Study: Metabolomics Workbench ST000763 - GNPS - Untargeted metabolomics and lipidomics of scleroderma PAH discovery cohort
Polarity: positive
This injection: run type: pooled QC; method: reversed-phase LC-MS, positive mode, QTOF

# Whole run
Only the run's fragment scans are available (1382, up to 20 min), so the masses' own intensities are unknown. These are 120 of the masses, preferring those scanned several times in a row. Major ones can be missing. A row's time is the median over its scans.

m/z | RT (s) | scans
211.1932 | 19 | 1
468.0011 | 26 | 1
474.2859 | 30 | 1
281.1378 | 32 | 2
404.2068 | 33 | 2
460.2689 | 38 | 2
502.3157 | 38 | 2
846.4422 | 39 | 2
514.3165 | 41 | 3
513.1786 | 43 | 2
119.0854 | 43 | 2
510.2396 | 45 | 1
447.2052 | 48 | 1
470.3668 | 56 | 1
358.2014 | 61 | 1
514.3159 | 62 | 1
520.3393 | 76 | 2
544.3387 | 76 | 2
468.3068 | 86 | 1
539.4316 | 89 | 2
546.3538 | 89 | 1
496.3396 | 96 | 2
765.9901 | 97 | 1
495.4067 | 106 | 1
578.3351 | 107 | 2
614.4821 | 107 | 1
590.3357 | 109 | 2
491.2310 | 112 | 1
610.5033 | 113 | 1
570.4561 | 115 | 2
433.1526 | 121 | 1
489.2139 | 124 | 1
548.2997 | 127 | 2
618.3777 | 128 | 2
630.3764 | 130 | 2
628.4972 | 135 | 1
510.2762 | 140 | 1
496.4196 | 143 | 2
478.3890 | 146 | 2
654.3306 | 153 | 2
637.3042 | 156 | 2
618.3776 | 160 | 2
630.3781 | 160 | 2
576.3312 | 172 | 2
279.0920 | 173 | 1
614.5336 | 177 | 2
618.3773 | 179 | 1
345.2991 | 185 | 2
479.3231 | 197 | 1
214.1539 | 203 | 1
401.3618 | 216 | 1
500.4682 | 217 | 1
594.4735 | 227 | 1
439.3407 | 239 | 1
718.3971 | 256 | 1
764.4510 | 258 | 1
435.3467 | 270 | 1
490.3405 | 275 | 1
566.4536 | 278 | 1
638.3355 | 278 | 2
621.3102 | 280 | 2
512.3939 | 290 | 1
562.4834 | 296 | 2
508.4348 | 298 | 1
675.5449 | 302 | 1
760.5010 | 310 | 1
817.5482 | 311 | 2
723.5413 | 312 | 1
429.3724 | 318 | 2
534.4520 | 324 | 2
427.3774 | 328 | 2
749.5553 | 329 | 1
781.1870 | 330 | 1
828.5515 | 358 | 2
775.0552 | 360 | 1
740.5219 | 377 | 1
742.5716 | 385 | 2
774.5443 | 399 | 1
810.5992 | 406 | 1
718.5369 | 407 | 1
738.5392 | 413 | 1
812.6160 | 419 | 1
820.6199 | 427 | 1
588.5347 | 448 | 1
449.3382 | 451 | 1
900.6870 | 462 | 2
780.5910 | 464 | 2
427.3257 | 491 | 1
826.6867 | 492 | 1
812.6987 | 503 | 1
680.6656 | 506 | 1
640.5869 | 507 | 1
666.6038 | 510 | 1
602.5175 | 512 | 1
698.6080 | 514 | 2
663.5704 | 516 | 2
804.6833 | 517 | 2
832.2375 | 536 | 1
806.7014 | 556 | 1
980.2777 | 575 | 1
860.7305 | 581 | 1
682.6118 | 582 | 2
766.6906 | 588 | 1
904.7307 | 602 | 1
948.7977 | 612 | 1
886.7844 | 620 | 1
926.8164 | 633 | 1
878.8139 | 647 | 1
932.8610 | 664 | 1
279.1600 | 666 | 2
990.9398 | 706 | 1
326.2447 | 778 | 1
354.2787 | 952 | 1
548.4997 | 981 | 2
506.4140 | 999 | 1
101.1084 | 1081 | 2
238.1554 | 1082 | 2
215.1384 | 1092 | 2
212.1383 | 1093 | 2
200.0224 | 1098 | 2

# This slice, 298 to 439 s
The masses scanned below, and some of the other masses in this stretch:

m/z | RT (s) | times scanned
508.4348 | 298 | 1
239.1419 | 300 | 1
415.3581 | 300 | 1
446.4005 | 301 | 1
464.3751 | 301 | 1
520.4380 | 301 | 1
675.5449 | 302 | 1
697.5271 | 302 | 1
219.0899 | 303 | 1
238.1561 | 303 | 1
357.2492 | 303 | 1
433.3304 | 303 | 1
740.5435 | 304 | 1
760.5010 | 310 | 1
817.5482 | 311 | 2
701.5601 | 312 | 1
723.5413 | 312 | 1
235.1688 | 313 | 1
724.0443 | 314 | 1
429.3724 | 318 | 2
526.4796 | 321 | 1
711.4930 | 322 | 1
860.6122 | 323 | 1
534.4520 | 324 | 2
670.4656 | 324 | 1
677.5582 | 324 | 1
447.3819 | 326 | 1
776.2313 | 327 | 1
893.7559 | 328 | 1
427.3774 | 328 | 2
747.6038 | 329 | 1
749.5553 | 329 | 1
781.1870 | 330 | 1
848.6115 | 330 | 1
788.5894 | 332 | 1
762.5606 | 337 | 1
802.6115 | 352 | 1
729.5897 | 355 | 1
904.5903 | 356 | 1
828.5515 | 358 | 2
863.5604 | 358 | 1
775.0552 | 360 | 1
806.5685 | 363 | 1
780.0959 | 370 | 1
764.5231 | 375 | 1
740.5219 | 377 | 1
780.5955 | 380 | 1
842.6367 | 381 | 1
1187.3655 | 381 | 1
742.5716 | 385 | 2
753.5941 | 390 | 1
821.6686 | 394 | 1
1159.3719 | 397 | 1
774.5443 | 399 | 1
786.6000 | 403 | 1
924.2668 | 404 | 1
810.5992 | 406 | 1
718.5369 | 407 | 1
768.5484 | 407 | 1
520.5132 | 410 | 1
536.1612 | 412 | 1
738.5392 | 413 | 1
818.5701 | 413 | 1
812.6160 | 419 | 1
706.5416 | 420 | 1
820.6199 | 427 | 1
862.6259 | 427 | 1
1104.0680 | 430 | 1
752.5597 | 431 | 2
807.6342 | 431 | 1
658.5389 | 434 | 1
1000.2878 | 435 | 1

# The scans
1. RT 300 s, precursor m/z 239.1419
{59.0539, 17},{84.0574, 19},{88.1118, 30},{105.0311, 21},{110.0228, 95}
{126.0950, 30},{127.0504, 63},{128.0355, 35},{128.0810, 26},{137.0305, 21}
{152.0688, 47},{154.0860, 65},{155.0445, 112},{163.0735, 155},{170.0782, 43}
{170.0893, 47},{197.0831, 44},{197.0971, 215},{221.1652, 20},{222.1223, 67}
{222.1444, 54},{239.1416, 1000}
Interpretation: By mass alone: 88.1118 C5H14N+.

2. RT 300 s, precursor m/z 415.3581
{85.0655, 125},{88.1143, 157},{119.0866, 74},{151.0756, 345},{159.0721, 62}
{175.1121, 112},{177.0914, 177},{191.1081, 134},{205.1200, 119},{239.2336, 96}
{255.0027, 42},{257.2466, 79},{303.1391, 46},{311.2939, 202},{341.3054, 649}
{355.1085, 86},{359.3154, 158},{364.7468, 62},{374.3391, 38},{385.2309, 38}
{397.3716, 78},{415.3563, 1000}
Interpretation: Composition C28H47O2+; not identified further. A better scan would help confirm this.

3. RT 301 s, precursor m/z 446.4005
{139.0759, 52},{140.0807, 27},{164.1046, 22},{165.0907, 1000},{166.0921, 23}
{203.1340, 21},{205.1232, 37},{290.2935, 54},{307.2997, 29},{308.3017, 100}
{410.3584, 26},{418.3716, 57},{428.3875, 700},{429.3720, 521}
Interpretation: Formula candidates: C29H52NO2+, score 0.95. If right, neutral C29H51NO2, [M+H]+. Under C29H52NO2+: fragments: 429.3720 C29H49O2+, 428.3875 C29H50NO+, 165.0907 C10H13O2+, 139.0759 C8H11O2+.

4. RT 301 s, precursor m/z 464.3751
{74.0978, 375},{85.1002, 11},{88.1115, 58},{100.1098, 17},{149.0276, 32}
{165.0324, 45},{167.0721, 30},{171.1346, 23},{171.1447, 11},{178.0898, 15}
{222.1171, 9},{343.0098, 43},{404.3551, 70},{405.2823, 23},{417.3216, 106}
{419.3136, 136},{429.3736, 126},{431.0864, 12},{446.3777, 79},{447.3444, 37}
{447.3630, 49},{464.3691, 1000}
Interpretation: Precursor loses C2H4O2 to 404.3551. By mass alone: 88.1115 C5H14N+.

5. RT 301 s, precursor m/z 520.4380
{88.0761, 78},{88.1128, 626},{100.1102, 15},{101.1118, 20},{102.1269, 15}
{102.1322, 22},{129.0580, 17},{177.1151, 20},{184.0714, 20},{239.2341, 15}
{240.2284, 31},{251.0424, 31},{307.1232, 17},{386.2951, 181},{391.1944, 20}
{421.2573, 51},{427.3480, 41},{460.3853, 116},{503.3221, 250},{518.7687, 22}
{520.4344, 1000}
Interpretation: By mass alone: 88.1128 C5H14N+, 88.0761 C4H10NO+.

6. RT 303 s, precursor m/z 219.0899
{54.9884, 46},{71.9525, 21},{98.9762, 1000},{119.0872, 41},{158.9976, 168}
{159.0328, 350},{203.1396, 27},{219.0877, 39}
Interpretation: Reads as metal adduct ion.

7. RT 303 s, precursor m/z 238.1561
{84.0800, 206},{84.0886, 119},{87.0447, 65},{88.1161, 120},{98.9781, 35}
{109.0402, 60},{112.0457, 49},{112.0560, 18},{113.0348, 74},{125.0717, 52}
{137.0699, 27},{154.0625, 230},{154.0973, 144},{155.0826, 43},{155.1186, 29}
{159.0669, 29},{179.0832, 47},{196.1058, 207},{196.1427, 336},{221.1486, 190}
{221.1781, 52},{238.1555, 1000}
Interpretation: Ion formula probably C12H20N3O2+. A better scan would help confirm this.

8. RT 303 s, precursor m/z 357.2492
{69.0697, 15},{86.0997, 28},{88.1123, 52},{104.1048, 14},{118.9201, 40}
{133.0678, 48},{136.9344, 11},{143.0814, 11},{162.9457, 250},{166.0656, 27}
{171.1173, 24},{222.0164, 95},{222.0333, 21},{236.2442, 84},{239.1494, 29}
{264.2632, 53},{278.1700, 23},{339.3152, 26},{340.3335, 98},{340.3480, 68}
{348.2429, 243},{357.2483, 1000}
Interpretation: By mass alone: 88.1123 C5H14N+, 69.0697 C5H9+.

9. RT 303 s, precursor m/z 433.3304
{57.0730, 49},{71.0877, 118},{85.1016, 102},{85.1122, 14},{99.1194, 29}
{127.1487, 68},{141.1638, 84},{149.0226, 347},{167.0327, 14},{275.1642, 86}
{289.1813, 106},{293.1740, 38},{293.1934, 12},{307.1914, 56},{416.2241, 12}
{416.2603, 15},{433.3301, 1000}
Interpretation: Ion C27H45O4+, likely [M+H]+ of C27H44O4; structure open.
Peaks: 433.3301 C27H45O4+ (precursor) | 307.1914 C18H27O4+ (loss of C9H18) | 293.1740 C17H25O4+ (loss of C10H20) | 289.1813 C18H25O3+ (loss of C9H20O) | 275.1642 C17H23O3+ (loss of C10H22O) | 149.0226 C8H5O3+ | 141.1638 C10H21+ | 127.1487 C9H19+ | 85.1016 C6H13+

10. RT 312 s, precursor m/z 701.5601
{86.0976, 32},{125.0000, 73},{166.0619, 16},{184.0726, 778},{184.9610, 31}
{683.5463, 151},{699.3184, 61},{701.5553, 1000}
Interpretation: Lipid: SM 34:2;O2 (C39H77N2O6P, [M+H]+).
Peaks: 701.5553 C39H78N2O6P+ (precursor) | 683.5463 C39H76N2O5P+ (loss of H2O) | 184.0726 C5H15NO4P+ | 125.0000 C2H6O4P+

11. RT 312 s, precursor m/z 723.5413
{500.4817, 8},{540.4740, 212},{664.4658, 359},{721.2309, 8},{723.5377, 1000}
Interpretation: Comes out with scan 10, and together they fit one molecule, C39H77N2O6P, as [M+H]+ there and [M+Na]+ here. Tentatively the lipid SM 34:2;O2 (C39H77N2O6P, [M+Na]+).
Peaks: 723.5377 C39H77N2NaO6P+ (precursor) | 664.4658 C36H68NNaO6P+ (loss of C3H9N) | 540.4740 C34H63NNaO2+ (loss of C5H14NO4P)

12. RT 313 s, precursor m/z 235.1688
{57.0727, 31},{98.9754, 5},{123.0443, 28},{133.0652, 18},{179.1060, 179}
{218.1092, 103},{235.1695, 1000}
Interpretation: Tentatively 3,5-Ditert-butyl-4-hydroxybenzaldehyde, CC(C)(C)c1cc(C=O)cc(C(C)(C)C)c1O or a related isomer (C15H22O2, [M+H]+).
Peaks: 235.1695 C15H23O2+ (precursor) | 179.1060 C11H15O2+ (loss of C4H8) | 133.0652 C9H9O+ (loss of C6H14O) | 123.0443 C7H7O2+ (loss of C8H16)
Possible structures for C15H22O2 [M+H]+ (probability): 43% 3,5-Ditert-butyl-4-hydroxybenzaldehyde, CC(C)(C)c1cc(C=O)cc(C(C)(C)C)c1O | 6% 3,5-Di-tert-butylsalicylaldehyde, CC(C)(C)c1cc(C=O)c(O)c(C(C)(C)C)c1 | 51% something else

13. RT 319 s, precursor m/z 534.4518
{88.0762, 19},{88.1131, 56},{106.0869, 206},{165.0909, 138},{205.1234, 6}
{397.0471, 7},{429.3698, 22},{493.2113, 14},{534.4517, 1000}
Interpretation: Formula candidates: C33H60NO4+, score 0.73. Under C33H60NO4+: peaks explained: 165.0909 C10H13O2+, 106.0869 C4H12NO2+, 88.1131 C5H14N+, 88.0762 C4H10NO+.

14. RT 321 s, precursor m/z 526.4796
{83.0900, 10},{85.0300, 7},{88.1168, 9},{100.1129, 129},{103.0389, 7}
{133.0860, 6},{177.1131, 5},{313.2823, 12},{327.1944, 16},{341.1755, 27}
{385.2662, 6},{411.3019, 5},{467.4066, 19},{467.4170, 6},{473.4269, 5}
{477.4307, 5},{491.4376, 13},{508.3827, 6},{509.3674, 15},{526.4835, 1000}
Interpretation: Formula candidates: C32H64NO4+, score 0.11. Precursor loses C3H9N to 467.4066. By mass alone: 103.0389 C4H7O3+, 100.1129 C6H14N+.

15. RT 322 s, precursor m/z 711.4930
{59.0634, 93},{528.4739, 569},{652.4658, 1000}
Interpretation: Ion formula probably C42H67N2O7+. This ion alone may not settle the call.

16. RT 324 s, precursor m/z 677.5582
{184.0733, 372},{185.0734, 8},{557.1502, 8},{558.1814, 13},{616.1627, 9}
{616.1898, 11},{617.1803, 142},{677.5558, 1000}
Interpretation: sphingomyelin; SM 32:0;O2; C37H77N2O6P; [M+H]+.
Peaks: 677.5558 C37H78N2O6P+ (precursor) | 184.0733 C5H15NO4P+

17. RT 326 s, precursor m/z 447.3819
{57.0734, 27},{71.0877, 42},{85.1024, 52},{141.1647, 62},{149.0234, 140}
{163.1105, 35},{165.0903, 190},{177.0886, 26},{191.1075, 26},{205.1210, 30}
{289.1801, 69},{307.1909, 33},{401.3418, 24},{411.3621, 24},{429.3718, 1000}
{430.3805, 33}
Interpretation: Tentatively Tocopherylquinone, CC1=C(C)C(=O)C(CCC(C)(O)CCCC(C)CCCC(C)CCCC(C)C)=C(C)C1=O or a related isomer (C29H50O3, [M+H]+).
Peaks: 429.3718 C29H49O2+ (loss of H2O) | 165.0903 C10H13O2+ | 141.1647 C10H21+

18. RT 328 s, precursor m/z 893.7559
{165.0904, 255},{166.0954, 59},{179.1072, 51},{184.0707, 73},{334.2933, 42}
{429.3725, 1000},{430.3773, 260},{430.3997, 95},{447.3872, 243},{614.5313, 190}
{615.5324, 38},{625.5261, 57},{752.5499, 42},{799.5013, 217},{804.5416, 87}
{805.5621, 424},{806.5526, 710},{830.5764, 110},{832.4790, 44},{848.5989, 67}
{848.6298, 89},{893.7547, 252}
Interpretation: Appears at about the same time as scan 17, and together they fit one molecule, C29H50O3, as [M+H]+ there and [2M+H]+ here. The ion is then C58H101O6+.

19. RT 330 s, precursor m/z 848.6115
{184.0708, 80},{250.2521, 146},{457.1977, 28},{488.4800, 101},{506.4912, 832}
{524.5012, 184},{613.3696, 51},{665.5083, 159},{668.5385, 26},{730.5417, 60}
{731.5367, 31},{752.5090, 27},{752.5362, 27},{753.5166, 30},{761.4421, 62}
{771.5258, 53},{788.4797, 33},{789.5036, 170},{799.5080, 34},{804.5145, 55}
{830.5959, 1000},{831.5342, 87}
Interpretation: Ion C45H86NO13+, likely [M+H]+ of C45H85NO13; structure open.
Peaks: 830.5959 C45H84NO12+ (loss of H2O) | 771.5258 C42H75O12+ | 524.5012 C33H66NO3+ | 506.4912 C33H64NO2+ | 250.2521 C17H32N+

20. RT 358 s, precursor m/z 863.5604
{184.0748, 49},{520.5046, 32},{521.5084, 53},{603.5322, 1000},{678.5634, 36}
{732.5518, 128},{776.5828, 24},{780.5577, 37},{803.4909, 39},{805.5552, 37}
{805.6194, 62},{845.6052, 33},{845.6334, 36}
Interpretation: Ion formula probably C45H84O13P+. This ion alone may not settle the call.
Peaks: 732.5518 C44H76O8+• | 603.5322 C39H71O4+ | 521.5084 C38H65+

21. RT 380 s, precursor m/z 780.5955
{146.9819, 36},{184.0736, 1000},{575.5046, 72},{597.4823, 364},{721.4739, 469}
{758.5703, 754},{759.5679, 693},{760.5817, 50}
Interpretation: Ion formula probably C42H84N3NaO6P+. This ion alone may not settle the call.

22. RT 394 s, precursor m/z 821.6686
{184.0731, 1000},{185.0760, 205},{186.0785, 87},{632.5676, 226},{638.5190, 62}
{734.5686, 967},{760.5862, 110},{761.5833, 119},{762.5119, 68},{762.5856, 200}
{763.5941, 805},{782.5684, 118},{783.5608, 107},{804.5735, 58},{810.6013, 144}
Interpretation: Composition C45H94N2O8P+; not identified further.
Peaks: 763.5941 C41H84N2O8P+ (loss of C4H10) | 734.5686 C40H81NO8P+ (loss of C5H13N) | 184.0731 C5H15NO4P+

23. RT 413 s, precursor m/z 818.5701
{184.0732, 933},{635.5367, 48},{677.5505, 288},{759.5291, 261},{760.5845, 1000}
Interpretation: Ion formula probably C47H81NO8P+.
Peaks: 759.5291 C45H76O7P+ (loss of C2H5NO) | 677.5505 C45H73O4+ (loss of C2H8NO4P) | 184.0732 C5H15NO4P+

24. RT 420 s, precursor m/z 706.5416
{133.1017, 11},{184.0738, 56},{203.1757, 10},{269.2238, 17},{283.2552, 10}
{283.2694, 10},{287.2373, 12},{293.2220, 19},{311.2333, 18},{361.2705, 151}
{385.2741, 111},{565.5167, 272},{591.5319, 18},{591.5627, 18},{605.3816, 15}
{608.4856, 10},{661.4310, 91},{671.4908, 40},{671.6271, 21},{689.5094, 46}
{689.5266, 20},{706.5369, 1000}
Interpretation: Composition C38H77NO8P+; not identified further. Likely class: Glycerophospholipids.
Peaks: 706.5369 C38H77NO8P+ (precursor) | 689.5094 C38H74O8P+ (loss of NH3) | 565.5167 C36H69O4+ (loss of C2H8NO4P) | 385.2741 C25H37O3+ | 311.2333 C15H36O4P+ | 287.2373 C20H31O+ | 184.0738 C5H15NO4P+

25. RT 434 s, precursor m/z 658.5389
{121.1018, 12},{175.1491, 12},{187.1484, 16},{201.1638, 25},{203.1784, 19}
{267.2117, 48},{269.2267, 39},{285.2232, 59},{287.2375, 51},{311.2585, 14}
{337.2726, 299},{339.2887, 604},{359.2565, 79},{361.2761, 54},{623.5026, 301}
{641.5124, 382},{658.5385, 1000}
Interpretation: Level 3: DG 38:6 | C41H68O5 | [M+NH4]+. Only the total of carbons and double bonds is known.
Peaks: 658.5385 C41H72NO5+ (precursor) | 641.5124 C41H69O5+ (loss of NH3) | 623.5026 C41H67O4+ (loss of H2O + NH3) | 359.2565 C23H35O3+ | 339.2887 C21H39O3+ | 337.2726 C21H37O3+ | 287.2375 C20H31O+ | 285.2232 C20H29O+ | 269.2267 C20H29+ | 267.2117 C20H27+ | 201.1638 C15H21+

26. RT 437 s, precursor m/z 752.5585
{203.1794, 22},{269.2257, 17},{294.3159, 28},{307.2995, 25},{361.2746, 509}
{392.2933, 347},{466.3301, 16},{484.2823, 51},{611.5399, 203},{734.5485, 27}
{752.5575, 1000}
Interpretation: Lipid PE O-38:5 (C43H78NO7P, [M+H]+); chains and positions are not fixed.
Peaks: 752.5575 C43H79NO7P+ (precursor) | 734.5485 C43H77NO6P+ (loss of H2O) | 611.5399 C41H71O3+ (loss of C2H8NO4P) | 484.2823 C25H43NO6P+ | 361.2746 C23H37O3+ | 307.2995 C21H39O+ | 294.3159 C20H40N+ | 203.1794 C15H23+

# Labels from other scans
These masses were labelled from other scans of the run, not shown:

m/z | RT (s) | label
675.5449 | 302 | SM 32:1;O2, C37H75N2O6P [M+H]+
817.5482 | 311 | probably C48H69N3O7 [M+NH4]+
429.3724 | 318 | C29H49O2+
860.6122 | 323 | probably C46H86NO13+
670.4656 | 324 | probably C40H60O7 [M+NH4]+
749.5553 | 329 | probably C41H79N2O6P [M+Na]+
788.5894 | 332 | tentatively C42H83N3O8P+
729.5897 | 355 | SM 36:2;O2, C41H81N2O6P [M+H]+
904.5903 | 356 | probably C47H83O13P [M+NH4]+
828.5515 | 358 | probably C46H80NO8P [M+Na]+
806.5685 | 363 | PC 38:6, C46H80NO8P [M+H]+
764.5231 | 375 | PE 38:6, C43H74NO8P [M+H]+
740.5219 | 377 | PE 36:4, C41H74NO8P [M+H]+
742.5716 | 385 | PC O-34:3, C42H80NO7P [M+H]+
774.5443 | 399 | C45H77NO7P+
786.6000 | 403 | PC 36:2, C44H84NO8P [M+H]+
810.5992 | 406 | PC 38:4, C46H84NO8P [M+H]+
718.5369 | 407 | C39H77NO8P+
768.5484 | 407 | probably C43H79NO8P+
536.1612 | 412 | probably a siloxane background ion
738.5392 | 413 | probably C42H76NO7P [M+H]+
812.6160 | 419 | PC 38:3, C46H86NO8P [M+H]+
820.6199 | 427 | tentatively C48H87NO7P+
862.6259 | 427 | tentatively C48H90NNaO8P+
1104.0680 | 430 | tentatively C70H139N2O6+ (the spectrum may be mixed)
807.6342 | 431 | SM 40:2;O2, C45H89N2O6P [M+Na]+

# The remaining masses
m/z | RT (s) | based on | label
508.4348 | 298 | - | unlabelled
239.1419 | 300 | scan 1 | unlabelled
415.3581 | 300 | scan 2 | probably C28H47O2+
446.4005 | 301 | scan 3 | unlabelled
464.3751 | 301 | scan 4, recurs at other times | unlabelled (perhaps background, or a peak's tail)
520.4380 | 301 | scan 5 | unlabelled
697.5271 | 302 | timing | probably [M+Na]+ of the molecule that gives 675.5449 (SM 32:1;O2)
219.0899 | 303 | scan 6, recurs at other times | probably a metal adduct ion (perhaps background, or a peak's tail)
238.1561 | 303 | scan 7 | tentatively C12H20N3O2+
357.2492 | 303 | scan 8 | unlabelled
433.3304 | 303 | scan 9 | probably C27H44O4 [M+H]+
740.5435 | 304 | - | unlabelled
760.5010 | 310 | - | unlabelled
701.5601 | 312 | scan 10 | SM 34:2;O2, C39H77N2O6P [M+H]+
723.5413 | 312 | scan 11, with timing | probably [M+Na]+ of the molecule that gives 701.5601 (SM 34:2;O2)
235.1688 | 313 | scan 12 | tentatively 3,5-Ditert-butyl-4-hydroxybenzaldehyde or an isomer, C15H22O2 [M+H]+, usually a lab contaminant
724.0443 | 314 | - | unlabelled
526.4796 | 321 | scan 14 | unlabelled
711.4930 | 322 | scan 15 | tentatively C42H67N2O7+
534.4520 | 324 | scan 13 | unlabelled
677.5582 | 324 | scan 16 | SM 32:0;O2, C37H77N2O6P [M+H]+
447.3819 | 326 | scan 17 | tentatively Tocopherylquinone or an isomer, C29H50O3 [M+H]+
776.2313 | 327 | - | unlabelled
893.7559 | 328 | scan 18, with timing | probably [2M+H]+ of the molecule that gives 447.3819 (tentatively Tocopherylquinone or an isomer)
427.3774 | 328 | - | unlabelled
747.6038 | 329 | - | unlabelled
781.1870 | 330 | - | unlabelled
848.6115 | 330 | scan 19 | probably C45H85NO13 [M+H]+
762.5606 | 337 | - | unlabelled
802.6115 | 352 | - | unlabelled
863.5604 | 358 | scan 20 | tentatively C45H84O13P+
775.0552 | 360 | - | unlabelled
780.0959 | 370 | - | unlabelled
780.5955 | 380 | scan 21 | tentatively C42H84N3NaO6P+
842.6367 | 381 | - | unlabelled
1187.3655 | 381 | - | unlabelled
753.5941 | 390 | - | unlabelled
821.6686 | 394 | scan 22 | C45H94N2O8P+
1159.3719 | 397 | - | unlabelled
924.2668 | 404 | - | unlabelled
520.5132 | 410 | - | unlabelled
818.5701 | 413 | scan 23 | tentatively C47H81NO8P+
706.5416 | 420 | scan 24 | C38H77NO8P+
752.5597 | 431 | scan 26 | PE O-38:5, C43H78NO7P [M+H]+
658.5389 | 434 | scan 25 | DG 38:6, C41H68O5 [M+NH4]+
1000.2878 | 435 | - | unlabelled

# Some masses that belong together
- At 302 s, 2 masses probably come from one molecule, SM 32:1;O2 (C37H75N2O6P): 675.5449 [M+H]+ and 697.5271 [M+Na]+.
- At 312 s, 2 masses probably come from one molecule, SM 34:2;O2 (C39H77N2O6P): 701.5601 [M+H]+ and 723.5413 [M+Na]+.
- At 326 s, 2 masses probably come from one molecule, tentatively Tocopherylquinone or an isomer (C29H50O3): 447.3819 [M+H]+ and 893.7559 [2M+H]+.